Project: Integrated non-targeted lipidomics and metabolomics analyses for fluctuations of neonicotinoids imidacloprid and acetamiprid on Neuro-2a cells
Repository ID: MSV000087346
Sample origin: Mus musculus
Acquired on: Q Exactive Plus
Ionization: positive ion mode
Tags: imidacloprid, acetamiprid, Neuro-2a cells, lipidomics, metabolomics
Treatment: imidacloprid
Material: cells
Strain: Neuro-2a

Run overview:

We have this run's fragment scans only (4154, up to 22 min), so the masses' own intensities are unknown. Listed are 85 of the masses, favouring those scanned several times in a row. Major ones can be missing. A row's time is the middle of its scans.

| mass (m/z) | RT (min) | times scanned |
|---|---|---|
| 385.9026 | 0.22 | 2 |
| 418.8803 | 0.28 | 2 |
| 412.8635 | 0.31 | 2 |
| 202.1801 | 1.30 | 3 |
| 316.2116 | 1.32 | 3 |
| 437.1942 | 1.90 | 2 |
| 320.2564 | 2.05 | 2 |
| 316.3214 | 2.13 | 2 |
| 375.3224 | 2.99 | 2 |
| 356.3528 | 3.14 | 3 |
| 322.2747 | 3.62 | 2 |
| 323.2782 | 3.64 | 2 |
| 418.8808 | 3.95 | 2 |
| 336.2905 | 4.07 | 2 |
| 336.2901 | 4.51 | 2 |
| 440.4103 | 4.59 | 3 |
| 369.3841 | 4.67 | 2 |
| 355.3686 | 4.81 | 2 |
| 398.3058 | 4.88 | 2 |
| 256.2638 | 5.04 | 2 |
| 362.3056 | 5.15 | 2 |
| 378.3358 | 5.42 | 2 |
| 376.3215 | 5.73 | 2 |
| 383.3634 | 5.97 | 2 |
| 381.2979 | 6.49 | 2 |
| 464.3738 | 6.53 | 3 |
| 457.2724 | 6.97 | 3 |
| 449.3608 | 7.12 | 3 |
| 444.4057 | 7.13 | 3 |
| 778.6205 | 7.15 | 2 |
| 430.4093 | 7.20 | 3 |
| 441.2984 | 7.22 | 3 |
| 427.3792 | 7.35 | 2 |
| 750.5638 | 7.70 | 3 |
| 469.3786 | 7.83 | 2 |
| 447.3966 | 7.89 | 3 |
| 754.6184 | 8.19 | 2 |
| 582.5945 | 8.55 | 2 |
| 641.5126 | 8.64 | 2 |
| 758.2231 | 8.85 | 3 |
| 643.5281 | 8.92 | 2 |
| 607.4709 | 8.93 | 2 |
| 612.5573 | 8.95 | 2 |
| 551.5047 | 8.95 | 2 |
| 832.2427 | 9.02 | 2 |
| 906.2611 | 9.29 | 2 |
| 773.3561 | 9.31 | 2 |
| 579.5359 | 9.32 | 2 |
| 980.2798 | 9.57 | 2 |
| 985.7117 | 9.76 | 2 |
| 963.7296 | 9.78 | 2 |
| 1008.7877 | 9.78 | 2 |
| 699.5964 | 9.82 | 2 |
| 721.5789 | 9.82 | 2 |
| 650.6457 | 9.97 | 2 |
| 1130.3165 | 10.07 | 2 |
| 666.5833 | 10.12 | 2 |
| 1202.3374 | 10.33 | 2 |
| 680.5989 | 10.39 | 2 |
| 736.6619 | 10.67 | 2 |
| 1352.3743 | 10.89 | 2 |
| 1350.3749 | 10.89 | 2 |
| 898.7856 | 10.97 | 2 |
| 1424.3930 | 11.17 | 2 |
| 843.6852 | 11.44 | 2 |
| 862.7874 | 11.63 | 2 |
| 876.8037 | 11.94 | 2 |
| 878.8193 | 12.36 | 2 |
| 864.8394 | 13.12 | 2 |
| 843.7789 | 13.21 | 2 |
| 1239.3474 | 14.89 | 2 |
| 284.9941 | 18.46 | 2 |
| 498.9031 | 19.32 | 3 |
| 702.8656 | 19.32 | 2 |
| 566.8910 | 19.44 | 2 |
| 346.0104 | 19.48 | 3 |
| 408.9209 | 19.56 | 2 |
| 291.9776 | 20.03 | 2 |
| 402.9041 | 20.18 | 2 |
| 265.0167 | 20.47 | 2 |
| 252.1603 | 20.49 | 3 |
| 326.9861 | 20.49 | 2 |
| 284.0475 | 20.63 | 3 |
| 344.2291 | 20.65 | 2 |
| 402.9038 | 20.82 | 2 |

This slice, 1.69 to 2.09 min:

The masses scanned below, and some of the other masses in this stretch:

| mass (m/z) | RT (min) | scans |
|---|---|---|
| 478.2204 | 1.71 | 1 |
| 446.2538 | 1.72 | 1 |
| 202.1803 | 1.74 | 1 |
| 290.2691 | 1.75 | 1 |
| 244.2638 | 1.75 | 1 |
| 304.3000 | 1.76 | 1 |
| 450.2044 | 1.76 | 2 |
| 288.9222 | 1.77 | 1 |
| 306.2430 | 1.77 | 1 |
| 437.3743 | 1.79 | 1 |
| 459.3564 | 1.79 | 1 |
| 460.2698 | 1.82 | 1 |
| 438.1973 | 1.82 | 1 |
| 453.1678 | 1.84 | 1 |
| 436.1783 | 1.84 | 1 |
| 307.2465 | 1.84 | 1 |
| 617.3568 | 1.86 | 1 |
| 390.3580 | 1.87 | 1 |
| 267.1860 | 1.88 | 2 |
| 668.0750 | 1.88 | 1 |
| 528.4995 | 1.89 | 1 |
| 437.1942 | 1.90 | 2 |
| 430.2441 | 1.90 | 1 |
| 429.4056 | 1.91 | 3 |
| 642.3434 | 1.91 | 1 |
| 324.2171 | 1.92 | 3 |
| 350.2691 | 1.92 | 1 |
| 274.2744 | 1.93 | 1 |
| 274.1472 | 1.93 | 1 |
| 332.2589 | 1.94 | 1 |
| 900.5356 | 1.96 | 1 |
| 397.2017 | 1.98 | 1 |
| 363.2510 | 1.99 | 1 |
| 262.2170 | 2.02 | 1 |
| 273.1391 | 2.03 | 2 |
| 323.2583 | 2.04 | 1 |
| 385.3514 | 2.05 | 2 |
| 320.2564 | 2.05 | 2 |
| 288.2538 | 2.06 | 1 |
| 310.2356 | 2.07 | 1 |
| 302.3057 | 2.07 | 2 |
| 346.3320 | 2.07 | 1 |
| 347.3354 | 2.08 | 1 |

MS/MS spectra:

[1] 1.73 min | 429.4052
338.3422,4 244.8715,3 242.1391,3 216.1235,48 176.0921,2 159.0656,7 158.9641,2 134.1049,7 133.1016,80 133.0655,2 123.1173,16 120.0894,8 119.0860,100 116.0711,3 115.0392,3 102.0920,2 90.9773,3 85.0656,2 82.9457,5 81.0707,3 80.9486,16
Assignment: Small ions: 133.1016 C10H13+, 119.0860 C9H11+.

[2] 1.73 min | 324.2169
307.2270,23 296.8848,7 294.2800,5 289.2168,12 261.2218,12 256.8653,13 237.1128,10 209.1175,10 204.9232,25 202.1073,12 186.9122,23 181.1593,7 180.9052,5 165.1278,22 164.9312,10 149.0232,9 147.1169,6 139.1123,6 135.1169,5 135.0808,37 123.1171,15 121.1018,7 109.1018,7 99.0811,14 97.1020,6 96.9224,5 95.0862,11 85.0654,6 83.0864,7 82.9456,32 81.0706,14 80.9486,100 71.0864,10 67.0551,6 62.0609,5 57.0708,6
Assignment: Ion formula probably C18H30NO4+. Much of the strong signal is not assigned to this ion.

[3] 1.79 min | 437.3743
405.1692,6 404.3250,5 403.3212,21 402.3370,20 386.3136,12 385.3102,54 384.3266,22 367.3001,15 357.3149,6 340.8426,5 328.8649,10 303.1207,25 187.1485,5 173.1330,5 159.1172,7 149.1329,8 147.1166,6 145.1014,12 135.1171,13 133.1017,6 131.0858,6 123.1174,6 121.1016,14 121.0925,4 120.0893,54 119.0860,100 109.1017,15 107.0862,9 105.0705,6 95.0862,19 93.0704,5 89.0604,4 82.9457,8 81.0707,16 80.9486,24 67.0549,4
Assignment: Losses from the precursor: H2O + NH3 to 402.3370. Small ions: 173.1330 C13H17+, 159.1172 C12H15+, 149.1329 C11H17+, 145.1014 C11H13+, 135.1171 C10H15+, 133.1017 C10H13+, 131.0858 C10H11+, 121.1016 C9H13+, 119.0860 C9H11+, 109.1017 C8H13+, 107.0862 C8H11+, 105.0705 C8H9+, 95.0862 C7H11+, 81.0707 C6H9+. Formula candidates: C26H49N2O3+ 0.35.

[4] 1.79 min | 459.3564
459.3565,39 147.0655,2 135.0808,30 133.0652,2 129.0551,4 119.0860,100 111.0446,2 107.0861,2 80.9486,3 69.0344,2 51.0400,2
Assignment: Small ions: 119.0860 C9H11+. Formula candidates: C28H47N2O3+ 0.22.

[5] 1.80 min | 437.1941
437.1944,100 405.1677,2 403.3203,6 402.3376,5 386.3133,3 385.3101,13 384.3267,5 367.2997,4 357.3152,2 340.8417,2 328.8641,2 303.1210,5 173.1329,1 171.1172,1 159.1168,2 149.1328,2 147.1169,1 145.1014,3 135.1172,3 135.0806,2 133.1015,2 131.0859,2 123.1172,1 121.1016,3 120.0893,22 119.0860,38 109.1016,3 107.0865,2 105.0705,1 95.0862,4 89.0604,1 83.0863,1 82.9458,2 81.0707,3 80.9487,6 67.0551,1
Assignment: Tentatively Dimethyldibenzylidene sorbitol, Cc1ccc(C2OC3COC(c4ccc(C)c(C)c4)OC3C(C(O)CO)O2)cc1C or a related isomer (C24H30O6, [M+Na]+).

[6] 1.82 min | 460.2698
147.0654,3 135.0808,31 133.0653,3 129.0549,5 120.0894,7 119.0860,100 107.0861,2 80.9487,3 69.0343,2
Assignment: Small ions: 119.0860 C9H11+. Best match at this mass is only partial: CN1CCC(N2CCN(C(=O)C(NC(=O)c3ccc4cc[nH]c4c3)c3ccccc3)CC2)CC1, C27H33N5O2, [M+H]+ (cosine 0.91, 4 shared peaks).

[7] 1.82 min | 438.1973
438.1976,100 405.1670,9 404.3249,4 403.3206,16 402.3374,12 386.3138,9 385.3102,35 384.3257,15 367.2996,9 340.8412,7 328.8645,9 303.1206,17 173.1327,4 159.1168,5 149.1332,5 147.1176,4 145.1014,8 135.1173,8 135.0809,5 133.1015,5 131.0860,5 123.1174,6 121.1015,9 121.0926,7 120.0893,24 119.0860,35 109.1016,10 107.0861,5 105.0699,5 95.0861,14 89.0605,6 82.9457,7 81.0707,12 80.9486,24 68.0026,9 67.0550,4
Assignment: Ion formula probably C24H30NaO6+. The selected precursor is its M+1 isotope peak.

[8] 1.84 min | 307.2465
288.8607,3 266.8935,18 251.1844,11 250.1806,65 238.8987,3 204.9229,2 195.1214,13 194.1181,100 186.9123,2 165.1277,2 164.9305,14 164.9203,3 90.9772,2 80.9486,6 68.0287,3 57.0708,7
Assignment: The ion is C19H32NO2+. Likely class: Benzene and substituted derivatives. The selected precursor is its M+1 isotope peak.

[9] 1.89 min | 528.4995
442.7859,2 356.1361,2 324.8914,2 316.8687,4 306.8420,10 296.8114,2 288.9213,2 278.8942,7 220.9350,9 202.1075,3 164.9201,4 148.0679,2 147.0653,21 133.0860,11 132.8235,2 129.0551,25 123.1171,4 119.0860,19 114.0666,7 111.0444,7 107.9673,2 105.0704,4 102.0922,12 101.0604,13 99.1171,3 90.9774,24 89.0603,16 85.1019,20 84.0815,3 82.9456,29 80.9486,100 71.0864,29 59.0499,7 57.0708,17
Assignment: The ion is C32H66NO4+. This ion alone may not settle the call.
Peaks: 57.0708: C4H9+; 59.0499: C3H7O+; 71.0864: C5H11+; 85.1019: C6H13+; 101.0604: C5H9O2+; 105.0704: C8H9+; 111.0444: C6H7O2+; 119.0860: C9H11+; 129.0551: C6H9O3+; 147.0653: C6H11O4+

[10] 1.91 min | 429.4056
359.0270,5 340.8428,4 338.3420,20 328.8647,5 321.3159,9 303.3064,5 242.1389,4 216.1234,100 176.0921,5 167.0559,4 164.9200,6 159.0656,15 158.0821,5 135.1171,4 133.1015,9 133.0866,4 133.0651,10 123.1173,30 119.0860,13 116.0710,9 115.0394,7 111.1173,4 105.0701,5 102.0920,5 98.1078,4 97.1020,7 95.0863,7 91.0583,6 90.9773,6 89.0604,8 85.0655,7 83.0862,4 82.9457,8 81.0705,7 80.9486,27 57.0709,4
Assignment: Losses from the precursor: C3H9NO2 to 338.3420. Small ions: 133.1015 C10H13+, 119.0860 C9H11+, 116.0710 C5H10NO2+, 115.0394 C5H7O3+, 102.0920 C5H12NO+, 97.1020 C7H13+, 95.0863 C7H11+, 89.0604 C4H9O2+, 85.0655 C5H9O+, 81.0705 C6H9+.

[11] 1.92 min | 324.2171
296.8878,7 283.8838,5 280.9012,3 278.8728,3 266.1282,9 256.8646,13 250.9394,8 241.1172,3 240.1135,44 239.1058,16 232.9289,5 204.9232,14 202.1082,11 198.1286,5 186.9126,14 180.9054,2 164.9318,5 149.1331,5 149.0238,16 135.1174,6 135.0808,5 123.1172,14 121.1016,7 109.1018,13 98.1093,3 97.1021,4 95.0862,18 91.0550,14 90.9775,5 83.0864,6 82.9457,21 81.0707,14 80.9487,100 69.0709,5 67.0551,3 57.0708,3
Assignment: Ion formula probably C18H30NO4+. This scan alone may not settle the call. Much of the strong signal is not assigned to this ion.

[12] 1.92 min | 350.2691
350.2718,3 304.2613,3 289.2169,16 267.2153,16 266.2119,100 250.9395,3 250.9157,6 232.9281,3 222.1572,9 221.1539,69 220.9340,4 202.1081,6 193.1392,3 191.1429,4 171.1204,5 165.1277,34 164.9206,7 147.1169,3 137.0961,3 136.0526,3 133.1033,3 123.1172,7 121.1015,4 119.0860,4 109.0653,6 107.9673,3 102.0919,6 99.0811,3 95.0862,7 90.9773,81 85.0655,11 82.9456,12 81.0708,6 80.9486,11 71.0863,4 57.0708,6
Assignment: The ion is C21H36NO3+.
Peaks: 57.0708: C4H9+; 81.0708: C6H9+; 85.0655: C5H9O+; 95.0862: C7H11+; 102.0919: C5H12NO+; 109.0653: C7H9O+; 121.1015: C9H13+; 165.1277: C11H17O+; 221.1539: C14H21O2+; 266.2119: C16H28NO2+; 289.2169: C19H29O2+; 350.2718: precursor

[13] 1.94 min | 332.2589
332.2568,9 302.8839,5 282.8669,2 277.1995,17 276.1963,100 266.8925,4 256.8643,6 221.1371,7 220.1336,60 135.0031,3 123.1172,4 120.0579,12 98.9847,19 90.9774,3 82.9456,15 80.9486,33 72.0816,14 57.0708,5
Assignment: C21H34NO2+; most likely C21H33NO2 as [M+H]+. No structure assigned.
Peaks: 57.0708: C4H9+; 72.0816: C4H10N+; 120.0579: C8H8O+•; 220.1336: C13H18NO2+; 276.1963: C17H26NO2+; 332.2568: precursor
Candidates for C21H33NO2 [M+H]+, with the chance of each: CC(C)(C)c1cc(CCC(=O)N2CCCC2)cc(C(C)(C)C)c1O (46%); CCC1COC(CCc2cc(C(C)(C)C)c(O)c(C(C)(C)C)c2)=N1 (3%); something else (51%)

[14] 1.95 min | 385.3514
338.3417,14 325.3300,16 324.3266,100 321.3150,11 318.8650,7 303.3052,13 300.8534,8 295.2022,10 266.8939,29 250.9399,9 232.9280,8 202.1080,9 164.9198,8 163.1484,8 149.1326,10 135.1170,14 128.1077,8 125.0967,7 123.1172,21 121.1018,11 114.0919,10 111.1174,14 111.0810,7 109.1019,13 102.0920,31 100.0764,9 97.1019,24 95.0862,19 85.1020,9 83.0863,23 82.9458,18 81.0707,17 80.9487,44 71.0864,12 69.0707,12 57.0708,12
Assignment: Ion formula probably C23H46NO3+. The selected precursor is its M+1 isotope peak.

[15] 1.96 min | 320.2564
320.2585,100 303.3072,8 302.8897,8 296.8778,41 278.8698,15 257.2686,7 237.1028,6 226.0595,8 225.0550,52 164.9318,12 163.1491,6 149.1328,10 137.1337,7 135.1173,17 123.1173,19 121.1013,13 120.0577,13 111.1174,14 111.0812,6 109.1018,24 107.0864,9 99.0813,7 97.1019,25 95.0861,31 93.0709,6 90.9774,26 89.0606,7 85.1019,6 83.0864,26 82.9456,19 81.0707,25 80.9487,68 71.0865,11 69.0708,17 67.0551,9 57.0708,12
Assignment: Small ions: 137.1337 C10H17+, 111.1174 C8H15+, 111.0812 C7H11O+, 109.1018 C8H13+, 107.0864 C8H11+, 99.0813 C6H11O+, 97.1019 C7H13+, 95.0861 C7H11+, 93.0709 C7H9+, 89.0606 C4H9O2+, 85.1019 C6H13+, 83.0864 C6H11+, 81.0707 C6H9+, 71.0865 C5H11+, 69.0708 C5H9+, 67.0551 C5H7+, 57.0708 C4H9+.

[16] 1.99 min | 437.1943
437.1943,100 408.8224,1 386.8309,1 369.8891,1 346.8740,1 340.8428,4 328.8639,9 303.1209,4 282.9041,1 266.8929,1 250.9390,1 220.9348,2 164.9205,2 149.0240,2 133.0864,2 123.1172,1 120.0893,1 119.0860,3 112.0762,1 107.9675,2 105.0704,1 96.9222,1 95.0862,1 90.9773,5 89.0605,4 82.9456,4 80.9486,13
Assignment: Ion formula probably C24H30NaO6+. This scan alone may not settle the call.

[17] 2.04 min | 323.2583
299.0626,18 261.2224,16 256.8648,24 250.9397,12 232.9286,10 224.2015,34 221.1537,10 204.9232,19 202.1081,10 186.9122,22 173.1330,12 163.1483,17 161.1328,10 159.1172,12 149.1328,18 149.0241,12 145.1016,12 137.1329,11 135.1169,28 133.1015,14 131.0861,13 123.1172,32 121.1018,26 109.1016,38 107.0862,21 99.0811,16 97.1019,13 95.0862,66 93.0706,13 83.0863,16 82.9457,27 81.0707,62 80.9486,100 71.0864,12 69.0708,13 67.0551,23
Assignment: The ion is C20H35O3+.
Peaks: 67.0551: C5H7+; 69.0708: C5H9+; 71.0864: C5H11+; 81.0707: C6H9+; 83.0863: C6H11+; 93.0706: C7H9+; 95.0862: C7H11+; 97.1019: C7H13+; 99.0811: C6H11O+; 107.0862: C8H11+; 109.1016: C8H13+; 121.1018: C9H13+; 131.0861: C10H11+; 133.1015: C10H13+; 135.1169: C10H15+; 137.1329: C10H17+; 145.1016: C11H13+; 149.1328: C11H17+; 159.1172: C12H15+; 161.1328: C12H17+; 163.1483: C12H19+; 173.1330: C13H17+; 221.1537: C14H21O2+; 261.2224: C18H29O+

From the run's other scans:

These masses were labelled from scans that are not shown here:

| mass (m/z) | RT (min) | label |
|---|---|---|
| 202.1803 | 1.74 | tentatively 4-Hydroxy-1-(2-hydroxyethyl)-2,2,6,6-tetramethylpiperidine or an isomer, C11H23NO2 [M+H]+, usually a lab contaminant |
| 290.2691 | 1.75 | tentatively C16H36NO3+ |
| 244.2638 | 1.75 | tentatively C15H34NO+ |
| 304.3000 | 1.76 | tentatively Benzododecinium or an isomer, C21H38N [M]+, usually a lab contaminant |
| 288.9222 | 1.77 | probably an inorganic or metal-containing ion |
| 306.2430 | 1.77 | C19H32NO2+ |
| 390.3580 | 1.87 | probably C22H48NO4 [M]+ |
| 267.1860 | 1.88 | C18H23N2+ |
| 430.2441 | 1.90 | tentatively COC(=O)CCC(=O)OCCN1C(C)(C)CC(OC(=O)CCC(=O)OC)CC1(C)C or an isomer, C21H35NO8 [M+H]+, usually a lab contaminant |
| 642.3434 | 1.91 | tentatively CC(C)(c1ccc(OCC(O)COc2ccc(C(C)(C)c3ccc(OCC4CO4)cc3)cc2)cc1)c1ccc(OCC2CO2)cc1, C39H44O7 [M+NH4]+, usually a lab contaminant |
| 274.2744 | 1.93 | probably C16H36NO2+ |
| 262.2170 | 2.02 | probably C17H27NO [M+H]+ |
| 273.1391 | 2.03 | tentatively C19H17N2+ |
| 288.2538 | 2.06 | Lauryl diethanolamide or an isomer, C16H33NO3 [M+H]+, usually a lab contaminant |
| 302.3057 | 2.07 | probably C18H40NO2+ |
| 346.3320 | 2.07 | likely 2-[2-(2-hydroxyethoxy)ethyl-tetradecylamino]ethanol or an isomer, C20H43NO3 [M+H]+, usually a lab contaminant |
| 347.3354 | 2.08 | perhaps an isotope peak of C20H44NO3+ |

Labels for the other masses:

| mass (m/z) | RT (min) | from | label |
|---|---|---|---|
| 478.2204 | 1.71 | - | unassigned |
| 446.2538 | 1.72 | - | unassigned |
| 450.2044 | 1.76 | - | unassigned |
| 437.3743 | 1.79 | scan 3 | unassigned |
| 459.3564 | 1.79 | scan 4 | unassigned |
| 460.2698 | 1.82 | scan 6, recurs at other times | unassigned (perhaps background, or a peak's tail) |
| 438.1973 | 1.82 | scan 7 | perhaps an isotope peak of C24H30NaO6+ |
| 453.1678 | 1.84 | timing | probably [M+K]+ of the molecule that gives 437.1942 (tentatively Dimethyldibenzylidene sorbitol or an isomer) |
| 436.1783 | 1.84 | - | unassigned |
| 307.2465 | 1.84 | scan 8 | perhaps an isotope peak of C19H32NO2+ |
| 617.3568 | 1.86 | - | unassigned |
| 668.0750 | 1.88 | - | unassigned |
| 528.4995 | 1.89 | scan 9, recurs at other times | probably C32H66NO4+ (perhaps background, or a peak's tail) |
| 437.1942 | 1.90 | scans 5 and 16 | tentatively Dimethyldibenzylidene sorbitol or an isomer, C24H30O6 [M+Na]+ |
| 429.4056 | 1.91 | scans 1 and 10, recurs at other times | unassigned (perhaps background, or a peak's tail) |
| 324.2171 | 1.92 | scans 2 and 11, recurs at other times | tentatively C18H30NO4+ (the spectrum may be mixed) (perhaps background, or a peak's tail) |
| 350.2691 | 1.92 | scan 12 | C21H36NO3+ |
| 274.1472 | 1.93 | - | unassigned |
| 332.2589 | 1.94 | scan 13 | probably C21H33NO2 [M+H]+ |
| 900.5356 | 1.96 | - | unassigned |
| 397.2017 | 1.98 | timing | probably [M+H-H2O]+ of the molecule that gives 437.1942 (tentatively Dimethyldibenzylidene sorbitol or an isomer) |
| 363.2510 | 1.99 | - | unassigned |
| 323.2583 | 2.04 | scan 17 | C20H35O3+ |
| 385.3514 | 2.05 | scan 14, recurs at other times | perhaps an isotope peak of C23H46NO3+ (perhaps background, or a peak's tail) |
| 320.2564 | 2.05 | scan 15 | unassigned |
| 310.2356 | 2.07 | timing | probably [M+Na]+ of the molecule that gives 288.2538 (Lauryl diethanolamide or an isomer), usually a lab contaminant |

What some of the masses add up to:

- At 1.90 min, 3 masses probably come from one molecule, tentatively Dimethyldibenzylidene sorbitol or an isomer (C24H30O6): 437.1942 [M+Na]+, 453.1678 [M+K]+ and 397.2017 [M+H-H2O]+.
- At 2.06 min, 2 masses probably come from one molecule, Lauryl diethanolamide or an isomer (C16H33NO3), usually a lab contaminant: 288.2538 [M+H]+ and 310.2356 [M+Na]+.